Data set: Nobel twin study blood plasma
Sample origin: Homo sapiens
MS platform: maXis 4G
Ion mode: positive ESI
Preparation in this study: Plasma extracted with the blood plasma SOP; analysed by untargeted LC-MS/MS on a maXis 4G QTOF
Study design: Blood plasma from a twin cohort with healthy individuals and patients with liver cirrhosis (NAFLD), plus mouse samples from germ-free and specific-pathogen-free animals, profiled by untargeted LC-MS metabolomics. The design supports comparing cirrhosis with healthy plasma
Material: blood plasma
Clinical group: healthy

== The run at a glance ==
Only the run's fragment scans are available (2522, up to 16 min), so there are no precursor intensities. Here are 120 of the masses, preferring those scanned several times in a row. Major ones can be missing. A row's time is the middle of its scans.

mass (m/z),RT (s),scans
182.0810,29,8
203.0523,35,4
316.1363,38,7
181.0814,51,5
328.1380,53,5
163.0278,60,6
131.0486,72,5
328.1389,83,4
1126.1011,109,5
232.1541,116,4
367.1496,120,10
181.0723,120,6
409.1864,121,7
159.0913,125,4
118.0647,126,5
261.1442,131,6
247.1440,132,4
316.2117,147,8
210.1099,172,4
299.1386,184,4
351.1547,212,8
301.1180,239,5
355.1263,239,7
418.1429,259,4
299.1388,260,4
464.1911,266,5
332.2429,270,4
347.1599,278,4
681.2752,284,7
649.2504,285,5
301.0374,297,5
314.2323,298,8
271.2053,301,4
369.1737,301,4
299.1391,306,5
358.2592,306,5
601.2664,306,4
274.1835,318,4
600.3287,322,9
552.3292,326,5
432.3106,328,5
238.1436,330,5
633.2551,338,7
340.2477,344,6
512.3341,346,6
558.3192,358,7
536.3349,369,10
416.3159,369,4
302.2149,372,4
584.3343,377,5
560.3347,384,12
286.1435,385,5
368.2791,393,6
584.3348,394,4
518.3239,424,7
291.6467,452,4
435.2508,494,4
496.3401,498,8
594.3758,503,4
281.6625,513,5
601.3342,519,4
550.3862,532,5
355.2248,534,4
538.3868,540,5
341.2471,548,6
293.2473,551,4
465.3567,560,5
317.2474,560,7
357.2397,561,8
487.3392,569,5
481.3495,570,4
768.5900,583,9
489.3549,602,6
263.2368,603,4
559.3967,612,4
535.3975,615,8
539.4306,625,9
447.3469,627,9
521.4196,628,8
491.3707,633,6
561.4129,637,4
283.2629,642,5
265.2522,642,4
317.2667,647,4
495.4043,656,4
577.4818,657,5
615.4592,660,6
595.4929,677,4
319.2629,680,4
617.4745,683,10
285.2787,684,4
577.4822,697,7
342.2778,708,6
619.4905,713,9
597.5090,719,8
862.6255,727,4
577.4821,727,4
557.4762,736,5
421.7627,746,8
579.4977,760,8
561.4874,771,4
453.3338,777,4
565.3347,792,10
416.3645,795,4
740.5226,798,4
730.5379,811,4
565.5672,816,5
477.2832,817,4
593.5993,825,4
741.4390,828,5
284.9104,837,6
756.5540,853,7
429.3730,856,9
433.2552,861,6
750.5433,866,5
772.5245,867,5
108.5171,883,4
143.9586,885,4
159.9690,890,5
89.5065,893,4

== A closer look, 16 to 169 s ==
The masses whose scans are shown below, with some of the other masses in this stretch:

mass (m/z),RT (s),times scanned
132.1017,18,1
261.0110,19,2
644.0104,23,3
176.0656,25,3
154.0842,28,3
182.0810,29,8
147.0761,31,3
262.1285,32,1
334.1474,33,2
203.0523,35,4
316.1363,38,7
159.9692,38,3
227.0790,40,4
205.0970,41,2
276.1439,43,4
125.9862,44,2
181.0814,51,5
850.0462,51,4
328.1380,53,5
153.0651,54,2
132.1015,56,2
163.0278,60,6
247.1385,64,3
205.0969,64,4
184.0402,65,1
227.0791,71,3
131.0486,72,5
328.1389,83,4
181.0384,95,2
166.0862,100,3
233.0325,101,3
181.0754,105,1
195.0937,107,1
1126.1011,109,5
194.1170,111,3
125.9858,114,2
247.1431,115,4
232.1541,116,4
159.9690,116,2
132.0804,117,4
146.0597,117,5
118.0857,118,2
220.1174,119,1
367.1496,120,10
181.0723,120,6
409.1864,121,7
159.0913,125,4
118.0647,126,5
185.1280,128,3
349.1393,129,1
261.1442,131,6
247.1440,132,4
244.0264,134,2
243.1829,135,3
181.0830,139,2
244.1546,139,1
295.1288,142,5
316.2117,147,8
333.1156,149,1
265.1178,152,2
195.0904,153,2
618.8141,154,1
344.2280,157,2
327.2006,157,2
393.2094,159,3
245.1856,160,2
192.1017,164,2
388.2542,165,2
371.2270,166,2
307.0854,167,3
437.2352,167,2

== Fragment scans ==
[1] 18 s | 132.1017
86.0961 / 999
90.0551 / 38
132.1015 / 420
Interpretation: C6H14NO2+; most likely C6H13NO2 as [M+H]+. No structure assigned. (p = 0.99). Class: Carboxylic acids and derivatives.
Structure candidates for C6H13NO2 [M+H]+, most likely first:
  2-(propylamino)propanoic acid, CCCNC(C)C(=O)O, p=0.10
  Leucine, CC(C)CC(N)C(=O)O, p=0.09
  not listed, p=0.81
Annotated peaks:
  86.0961 C5H12N+ loss of CH2O2
  132.1015 precursor

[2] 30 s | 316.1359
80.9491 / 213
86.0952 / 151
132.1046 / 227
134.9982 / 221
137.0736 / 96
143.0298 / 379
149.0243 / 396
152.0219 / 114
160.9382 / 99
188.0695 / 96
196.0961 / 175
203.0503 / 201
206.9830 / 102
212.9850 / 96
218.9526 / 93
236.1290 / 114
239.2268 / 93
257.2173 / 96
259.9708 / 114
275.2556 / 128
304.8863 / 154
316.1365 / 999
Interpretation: Composition C12H23NNaO7+; not identified further. This ion alone may not settle the call. Much of the strong signal is not assigned to this ion.

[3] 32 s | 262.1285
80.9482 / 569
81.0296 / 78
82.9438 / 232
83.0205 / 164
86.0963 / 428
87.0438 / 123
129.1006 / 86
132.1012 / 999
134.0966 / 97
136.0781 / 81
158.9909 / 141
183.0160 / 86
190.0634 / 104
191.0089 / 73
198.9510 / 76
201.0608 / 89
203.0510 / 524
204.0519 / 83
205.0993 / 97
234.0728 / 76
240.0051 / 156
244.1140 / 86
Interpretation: C11H20NO6+; most likely C11H19NO6 as [M+H]+. No structure assigned.

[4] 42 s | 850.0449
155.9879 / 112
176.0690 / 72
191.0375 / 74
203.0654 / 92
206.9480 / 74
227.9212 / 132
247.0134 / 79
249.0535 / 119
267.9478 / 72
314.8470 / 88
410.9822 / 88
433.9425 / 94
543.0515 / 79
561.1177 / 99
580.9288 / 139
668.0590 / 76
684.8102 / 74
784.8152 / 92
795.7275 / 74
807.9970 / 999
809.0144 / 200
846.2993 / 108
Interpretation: Neutral losses: C3H6 to 807.9970. No confident formula. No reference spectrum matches.

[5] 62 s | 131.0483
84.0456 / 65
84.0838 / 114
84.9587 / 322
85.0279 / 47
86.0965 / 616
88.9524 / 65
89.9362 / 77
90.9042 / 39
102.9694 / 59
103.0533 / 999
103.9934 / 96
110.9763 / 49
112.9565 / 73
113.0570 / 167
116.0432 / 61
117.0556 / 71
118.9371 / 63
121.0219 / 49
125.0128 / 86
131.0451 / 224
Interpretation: Neutral losses: CO to 103.0533. No confident formula. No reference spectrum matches.

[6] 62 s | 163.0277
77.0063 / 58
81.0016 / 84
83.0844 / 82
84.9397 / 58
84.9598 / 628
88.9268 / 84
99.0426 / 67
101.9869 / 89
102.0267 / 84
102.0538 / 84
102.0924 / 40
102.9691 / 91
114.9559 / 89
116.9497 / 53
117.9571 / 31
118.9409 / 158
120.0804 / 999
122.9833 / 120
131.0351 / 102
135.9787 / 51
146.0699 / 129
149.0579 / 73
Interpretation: Likely inorganic or metal-containing ion. A better scan would help confirm this. (p = 0.70)

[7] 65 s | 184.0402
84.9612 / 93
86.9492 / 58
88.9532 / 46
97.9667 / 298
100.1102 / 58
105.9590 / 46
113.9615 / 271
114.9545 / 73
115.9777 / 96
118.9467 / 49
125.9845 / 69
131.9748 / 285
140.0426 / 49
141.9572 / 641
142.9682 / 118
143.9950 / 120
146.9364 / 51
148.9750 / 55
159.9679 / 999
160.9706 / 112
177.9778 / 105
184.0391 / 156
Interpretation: Likely inorganic or metal-containing ion. (p = 0.65)

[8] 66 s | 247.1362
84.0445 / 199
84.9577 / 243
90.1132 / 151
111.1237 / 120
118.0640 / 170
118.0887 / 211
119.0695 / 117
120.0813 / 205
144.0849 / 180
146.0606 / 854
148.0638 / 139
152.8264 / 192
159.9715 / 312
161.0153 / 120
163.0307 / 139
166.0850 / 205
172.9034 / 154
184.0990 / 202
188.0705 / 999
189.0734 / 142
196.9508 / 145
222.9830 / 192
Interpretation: By mass alone: 119.0695 C5H11O3+. No confident formula. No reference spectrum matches.

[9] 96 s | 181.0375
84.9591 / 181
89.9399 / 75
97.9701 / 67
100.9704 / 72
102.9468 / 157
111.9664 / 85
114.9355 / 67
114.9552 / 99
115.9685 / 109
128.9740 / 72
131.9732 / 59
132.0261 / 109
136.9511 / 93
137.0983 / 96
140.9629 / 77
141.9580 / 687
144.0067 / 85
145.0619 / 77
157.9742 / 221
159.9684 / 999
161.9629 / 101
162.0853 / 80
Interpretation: Likely inorganic or metal-containing ion. (p = 0.65)

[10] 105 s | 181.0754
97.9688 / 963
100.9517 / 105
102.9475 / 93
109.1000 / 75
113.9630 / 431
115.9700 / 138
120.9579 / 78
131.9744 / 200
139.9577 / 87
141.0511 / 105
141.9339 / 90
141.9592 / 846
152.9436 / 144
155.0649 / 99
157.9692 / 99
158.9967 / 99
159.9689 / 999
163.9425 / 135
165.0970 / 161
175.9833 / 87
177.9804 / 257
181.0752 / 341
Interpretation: Likely inorganic or metal-containing ion. (p = 0.80)

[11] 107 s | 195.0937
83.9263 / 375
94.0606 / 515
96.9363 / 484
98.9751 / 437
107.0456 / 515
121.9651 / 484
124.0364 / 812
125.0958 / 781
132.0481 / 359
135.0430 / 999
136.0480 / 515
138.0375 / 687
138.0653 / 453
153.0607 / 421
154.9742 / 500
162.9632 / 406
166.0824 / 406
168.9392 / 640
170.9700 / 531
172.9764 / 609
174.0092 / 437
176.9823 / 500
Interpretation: No confident formula. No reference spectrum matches.

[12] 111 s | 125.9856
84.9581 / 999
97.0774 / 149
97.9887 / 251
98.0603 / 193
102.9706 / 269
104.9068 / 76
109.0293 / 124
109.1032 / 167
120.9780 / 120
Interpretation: Likely inorganic or metal-containing ion. (p = 0.80)

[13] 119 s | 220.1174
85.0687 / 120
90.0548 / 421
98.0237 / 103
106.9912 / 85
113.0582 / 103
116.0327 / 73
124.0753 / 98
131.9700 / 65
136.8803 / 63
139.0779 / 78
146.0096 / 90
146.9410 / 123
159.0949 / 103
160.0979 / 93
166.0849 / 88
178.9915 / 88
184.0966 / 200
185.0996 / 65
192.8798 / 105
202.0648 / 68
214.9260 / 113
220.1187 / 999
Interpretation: [M+H]+ of C9H17NO5; a weak lead is pantothenic acid, CC(C)(CO)C(O)C(=O)NCCC(=O)O or something close to it.

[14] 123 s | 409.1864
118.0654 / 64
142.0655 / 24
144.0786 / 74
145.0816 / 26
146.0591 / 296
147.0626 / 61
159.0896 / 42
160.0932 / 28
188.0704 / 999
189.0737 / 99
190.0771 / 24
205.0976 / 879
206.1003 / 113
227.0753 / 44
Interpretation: Composition C22H25N4O4+; not identified further. A better scan would help confirm this. (p = 0.96).
Annotated peaks:
  118.0654 C8H8N+
  146.0591 C9H8NO+
  188.0704 C11H10NO2+

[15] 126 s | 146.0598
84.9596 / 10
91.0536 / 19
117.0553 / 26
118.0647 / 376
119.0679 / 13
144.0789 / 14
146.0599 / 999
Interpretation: Composition C9H8NO+; not identified further. Possibly formed in the source. (p = 1.00).
Annotated peaks:
  91.0536 C7H7+ loss of C2HNO
  118.0647 C8H8N+ loss of CO
  146.0599 precursor

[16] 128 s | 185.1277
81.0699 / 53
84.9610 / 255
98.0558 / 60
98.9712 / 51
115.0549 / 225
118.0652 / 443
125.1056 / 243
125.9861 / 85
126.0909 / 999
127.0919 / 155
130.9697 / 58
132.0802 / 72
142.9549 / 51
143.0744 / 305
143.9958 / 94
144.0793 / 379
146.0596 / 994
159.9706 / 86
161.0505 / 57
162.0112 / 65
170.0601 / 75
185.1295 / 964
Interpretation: Neutral losses: C2H4O2 to 125.1056. By mass alone: 126.0909 C7H12NO+, 81.0699 C6H9+. No confident formula. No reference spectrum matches.

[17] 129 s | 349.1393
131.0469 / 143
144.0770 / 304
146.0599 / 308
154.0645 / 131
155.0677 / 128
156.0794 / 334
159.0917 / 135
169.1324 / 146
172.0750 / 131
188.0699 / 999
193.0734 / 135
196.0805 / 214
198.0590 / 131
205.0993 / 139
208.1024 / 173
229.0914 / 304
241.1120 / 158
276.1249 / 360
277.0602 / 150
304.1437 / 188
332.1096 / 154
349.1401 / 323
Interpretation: C17H21N2O6+; most likely C17H20N2O6 as [M+H]+. No structure assigned. (p = 0.78).
Annotated peaks:
  146.0599 C9H8NO+
  154.0645 C11H8N+ loss of C6H13NO6
  156.0794 C11H10N+ loss of C6H11NO6
  159.0917 C10H11N2+ loss of C7H10O6
  169.1324 C9H17N2O+ loss of C8H4O5
  172.0750 C11H10NO+ loss of C6H11NO5
  188.0699 C11H10NO2+ loss of C6H11NO4
  193.0734 C10H11NO3+•
  196.0805 C6H14NO6+ loss of C11H7N
  349.1401 precursor

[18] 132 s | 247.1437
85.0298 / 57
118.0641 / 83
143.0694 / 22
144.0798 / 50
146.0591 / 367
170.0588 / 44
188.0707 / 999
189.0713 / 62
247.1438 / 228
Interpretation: Composition C14H19N2O2+; not identified further. (p = 1.00). Class: Carboxylic acids and derivatives.
Annotated peaks:
  118.0641 C8H8N+ loss of C6H11NO2
  144.0798 C10H10N+ loss of C4H9NO2
  146.0591 C9H8NO+ loss of C5H11NO
  170.0588 C11H8NO+
  188.0707 C11H10NO2+ loss of C3H9N
  247.1438 precursor

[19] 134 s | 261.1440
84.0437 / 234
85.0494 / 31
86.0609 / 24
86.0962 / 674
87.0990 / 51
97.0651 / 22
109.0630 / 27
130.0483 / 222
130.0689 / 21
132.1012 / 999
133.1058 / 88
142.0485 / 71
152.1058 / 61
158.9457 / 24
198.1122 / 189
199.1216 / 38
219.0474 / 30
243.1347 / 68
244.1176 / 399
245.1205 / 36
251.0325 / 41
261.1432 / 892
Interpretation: gamma-Glutamylleucine, C11H20N2O5, [M+H]+, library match (level 2). SMILES CC(C)CC(N=C(O)CCC(N)C(=O)O)C(=O)O No standard was run, so an isomer is possible. Belongs to Organic acids and derivatives / Carboxylic acids and derivatives.
Annotated peaks:
  84.0437 C4H6NO+ loss of C7H15NO4
  86.0962 C5H12N+ loss of C6H9NO5
  132.1012 C6H14NO2+ loss of C5H7NO3
  142.0485 C6H8NO3+ loss of C5H13NO2
  152.1058 C9H14NO+ loss of C2H7NO4
  198.1122 C10H16NO3+ loss of CH5NO2
  244.1176 C11H18NO5+ loss of NH3
  261.1432 precursor

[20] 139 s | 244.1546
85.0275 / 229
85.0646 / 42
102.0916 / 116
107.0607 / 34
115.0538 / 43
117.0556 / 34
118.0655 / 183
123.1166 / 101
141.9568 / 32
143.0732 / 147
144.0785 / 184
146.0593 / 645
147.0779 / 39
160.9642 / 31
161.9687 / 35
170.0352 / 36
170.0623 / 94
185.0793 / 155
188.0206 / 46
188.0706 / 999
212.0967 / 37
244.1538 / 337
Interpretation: Composition C12H22NO4+; not identified further. (p = 0.94). Class: Fatty Acyls.
Annotated peaks:
  85.0275 C4H5O2+ loss of C8H17NO2
  85.0646 C5H9O+ loss of C7H13NO3
  102.0916 C5H12NO+ loss of C7H10O3
  115.0538 C9H7+
  118.0655 C8H8N+
  123.1166 C9H15+ loss of C3H7NO4
  143.0732 C10H9N+•
  146.0593 C9H8NO+
  244.1538 precursor

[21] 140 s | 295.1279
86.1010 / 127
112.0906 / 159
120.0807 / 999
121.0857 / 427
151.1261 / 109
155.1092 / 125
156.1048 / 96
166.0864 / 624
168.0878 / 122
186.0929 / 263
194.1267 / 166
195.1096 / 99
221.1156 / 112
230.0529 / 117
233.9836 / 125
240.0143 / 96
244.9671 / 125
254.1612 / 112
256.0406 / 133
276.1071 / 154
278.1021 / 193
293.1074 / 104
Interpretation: [M+H]+ of C14H18N2O5; best candidate, uncertain: Glutamylphenylalanine, NC(CCC(=O)NC(Cc1ccccc1)C(=O)O)C(=O)O. (p = 0.51). Class: Carboxylic acids and derivatives. A better scan would help confirm this.
Structure candidates for C14H18N2O5 [M+H]+, most likely first:
  Glutamylphenylalanine, NC(CCC(=O)NC(Cc1ccccc1)C(=O)O)C(=O)O, p=0.51
  not listed, p=0.49
Annotated peaks:
  120.0807 C8H10N+ loss of C6H9NO5
  166.0864 C9H12NO2+ loss of C5H7NO3
  221.1156 C13H17O3+ loss of CH2N2O2
  278.1021 C14H16NO5+ loss of NH3

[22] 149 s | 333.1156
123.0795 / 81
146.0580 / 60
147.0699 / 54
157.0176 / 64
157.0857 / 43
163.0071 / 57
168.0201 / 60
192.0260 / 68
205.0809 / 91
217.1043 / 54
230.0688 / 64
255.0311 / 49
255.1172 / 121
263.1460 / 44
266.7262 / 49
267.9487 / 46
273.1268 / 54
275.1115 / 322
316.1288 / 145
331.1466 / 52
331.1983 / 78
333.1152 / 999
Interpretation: Best ion formula, uncertain: C12H22NaO9+. A better scan would help confirm this.

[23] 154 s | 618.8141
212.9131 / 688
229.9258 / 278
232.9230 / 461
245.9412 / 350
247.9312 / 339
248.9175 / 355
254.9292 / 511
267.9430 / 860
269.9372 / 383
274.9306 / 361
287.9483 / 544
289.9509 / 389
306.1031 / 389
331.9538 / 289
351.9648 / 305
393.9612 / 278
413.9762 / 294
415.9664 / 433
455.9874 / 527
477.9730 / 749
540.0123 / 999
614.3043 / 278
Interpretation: Likely inorganic or metal-containing ion. (p = 0.65)

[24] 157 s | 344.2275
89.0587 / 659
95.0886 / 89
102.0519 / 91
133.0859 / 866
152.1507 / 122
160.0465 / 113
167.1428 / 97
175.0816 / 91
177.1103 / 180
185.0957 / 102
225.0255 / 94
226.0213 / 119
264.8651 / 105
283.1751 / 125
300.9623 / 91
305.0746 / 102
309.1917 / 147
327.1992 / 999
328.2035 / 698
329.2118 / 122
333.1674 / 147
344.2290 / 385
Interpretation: Composition C14H34NO8+; not identified further.

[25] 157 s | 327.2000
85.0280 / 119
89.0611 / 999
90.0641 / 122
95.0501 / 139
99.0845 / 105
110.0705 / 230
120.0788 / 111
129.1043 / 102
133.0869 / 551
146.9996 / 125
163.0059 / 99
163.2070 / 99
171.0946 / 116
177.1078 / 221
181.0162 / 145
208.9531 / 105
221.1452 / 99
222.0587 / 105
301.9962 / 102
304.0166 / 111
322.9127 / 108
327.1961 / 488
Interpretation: By mass alone: 110.0705 C5H8N3+, 85.0280 C4H5O2+. No confident formula. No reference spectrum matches.

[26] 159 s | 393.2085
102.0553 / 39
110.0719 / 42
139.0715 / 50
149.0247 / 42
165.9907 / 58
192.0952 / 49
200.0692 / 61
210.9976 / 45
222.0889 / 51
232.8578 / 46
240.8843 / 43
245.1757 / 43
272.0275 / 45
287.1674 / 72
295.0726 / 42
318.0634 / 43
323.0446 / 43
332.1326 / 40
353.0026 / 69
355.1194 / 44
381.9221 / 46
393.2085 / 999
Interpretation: Best ion formula, uncertain: C16H34NaO9+. This ion alone may not settle the call.

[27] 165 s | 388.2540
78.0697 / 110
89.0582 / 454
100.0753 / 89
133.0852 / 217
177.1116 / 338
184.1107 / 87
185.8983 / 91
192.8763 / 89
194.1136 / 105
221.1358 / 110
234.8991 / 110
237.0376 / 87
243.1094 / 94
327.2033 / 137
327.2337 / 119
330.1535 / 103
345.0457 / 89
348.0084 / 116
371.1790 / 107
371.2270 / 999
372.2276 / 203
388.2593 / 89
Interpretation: Likely Octaethylene glycol, OCCOCCOCCOCCOCCOCCOCCOCCO (C16H34O9, [M+NH4]+). (p = 0.82).
Structure candidates for C16H34O9 [M+NH4]+, most likely first:
  Octaethylene glycol, OCCOCCOCCOCCOCCOCCOCCOCCO, p=0.82
  not listed, p=0.18
Annotated peaks:
  133.0852 C6H13O3+
  177.1116 C8H17O4+
  184.1107 C13H14N+
  371.2270 C16H35O9+ loss of NH3

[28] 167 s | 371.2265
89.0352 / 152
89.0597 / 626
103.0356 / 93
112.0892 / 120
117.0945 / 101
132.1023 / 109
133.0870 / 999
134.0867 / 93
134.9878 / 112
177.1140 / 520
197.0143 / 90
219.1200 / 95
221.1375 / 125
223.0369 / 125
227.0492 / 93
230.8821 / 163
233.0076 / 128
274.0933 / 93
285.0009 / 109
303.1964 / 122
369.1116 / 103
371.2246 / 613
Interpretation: Comes out with scan 27, and the two masses fit one molecule, C16H34O9, as [M+NH4]+ there and [M+H]+ here. That would make the ion C16H35O9+.

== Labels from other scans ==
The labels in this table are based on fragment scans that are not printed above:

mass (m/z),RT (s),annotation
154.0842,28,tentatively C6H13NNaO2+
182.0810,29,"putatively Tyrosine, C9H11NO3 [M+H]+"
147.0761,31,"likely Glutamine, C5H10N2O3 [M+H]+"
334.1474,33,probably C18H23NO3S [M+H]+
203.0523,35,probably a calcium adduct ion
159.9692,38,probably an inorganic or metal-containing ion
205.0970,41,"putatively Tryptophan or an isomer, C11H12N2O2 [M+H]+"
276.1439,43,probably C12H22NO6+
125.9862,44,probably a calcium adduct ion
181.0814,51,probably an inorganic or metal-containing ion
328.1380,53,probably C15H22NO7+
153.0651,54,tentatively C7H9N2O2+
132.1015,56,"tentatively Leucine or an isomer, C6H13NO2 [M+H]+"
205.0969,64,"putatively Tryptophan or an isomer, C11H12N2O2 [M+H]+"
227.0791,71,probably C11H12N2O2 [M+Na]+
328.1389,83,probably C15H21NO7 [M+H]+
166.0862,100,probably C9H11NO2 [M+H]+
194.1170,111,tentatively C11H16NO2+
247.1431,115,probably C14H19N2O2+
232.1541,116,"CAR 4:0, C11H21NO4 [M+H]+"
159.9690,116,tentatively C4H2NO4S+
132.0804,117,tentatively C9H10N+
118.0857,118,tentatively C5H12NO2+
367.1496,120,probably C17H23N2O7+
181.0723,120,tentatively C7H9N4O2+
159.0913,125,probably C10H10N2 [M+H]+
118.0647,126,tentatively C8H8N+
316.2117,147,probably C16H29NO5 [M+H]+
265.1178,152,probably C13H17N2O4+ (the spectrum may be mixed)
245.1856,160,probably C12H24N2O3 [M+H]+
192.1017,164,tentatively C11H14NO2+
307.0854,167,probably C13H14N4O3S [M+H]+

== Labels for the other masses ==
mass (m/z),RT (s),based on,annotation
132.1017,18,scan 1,probably C6H13NO2 [M+H]+
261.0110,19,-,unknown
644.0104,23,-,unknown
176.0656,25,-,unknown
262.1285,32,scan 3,probably C11H19NO6 [M+H]+
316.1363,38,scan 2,probably C12H23NNaO7+ (the spectrum may be mixed)
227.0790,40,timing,probably [M+Na]+ of the molecule that gives 205.0970 (putatively Tryptophan or an isomer)
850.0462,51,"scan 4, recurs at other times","unknown (perhaps background, or a peak's tail)"
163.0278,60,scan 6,probably an inorganic or metal-containing ion
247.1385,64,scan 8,unknown
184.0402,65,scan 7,probably an inorganic or metal-containing ion
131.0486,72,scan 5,unknown
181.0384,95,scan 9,probably an inorganic or metal-containing ion
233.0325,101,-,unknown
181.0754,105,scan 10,probably an inorganic or metal-containing ion
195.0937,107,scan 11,unknown
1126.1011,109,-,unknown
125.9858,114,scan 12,probably an inorganic or metal-containing ion
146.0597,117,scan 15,C9H8NO+
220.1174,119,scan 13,"tentatively pantothenic acid or an isomer, C9H17NO5 [M+H]+"
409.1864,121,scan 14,probably C22H25N4O4+
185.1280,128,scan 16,unknown
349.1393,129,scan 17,probably C17H20N2O6 [M+H]+
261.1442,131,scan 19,"putatively gamma-Glutamylleucine or an isomer, C11H20N2O5 [M+H]+"
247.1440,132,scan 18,C14H19N2O2+
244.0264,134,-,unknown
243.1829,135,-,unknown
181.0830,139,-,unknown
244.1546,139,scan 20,C12H22NO4+
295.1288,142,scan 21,"tentatively Glutamylphenylalanine, C14H18N2O5 [M+H]+"
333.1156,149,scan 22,tentatively C12H22NaO9+
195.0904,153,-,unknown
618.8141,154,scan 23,probably an inorganic or metal-containing ion
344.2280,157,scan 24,probably C14H34NO8+
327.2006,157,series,"probably a PEG-type polymer or detergent, one of a series 44.026 Da apart in neutral mass"
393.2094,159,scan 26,tentatively C16H34NaO9+
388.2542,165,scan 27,"likely Octaethylene glycol, C16H34O9 [M+NH4]+, usually a lab contaminant"
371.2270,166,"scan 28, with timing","probably [M+H]+ of the molecule that gives 388.2542 (likely Octaethylene glycol), usually a lab contaminant"
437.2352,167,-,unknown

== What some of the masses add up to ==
- At 41 s, 2 masses probably come from one molecule, putatively Tryptophan or an isomer (C11H12N2O2): 205.0970 [M+H]+ and 227.0790 [M+Na]+.
- At 165 s, 2 masses probably come from one molecule, likely Octaethylene glycol (C16H34O9), usually a lab contaminant: 388.2542 [M+NH4]+ and 371.2270 [M+H]+.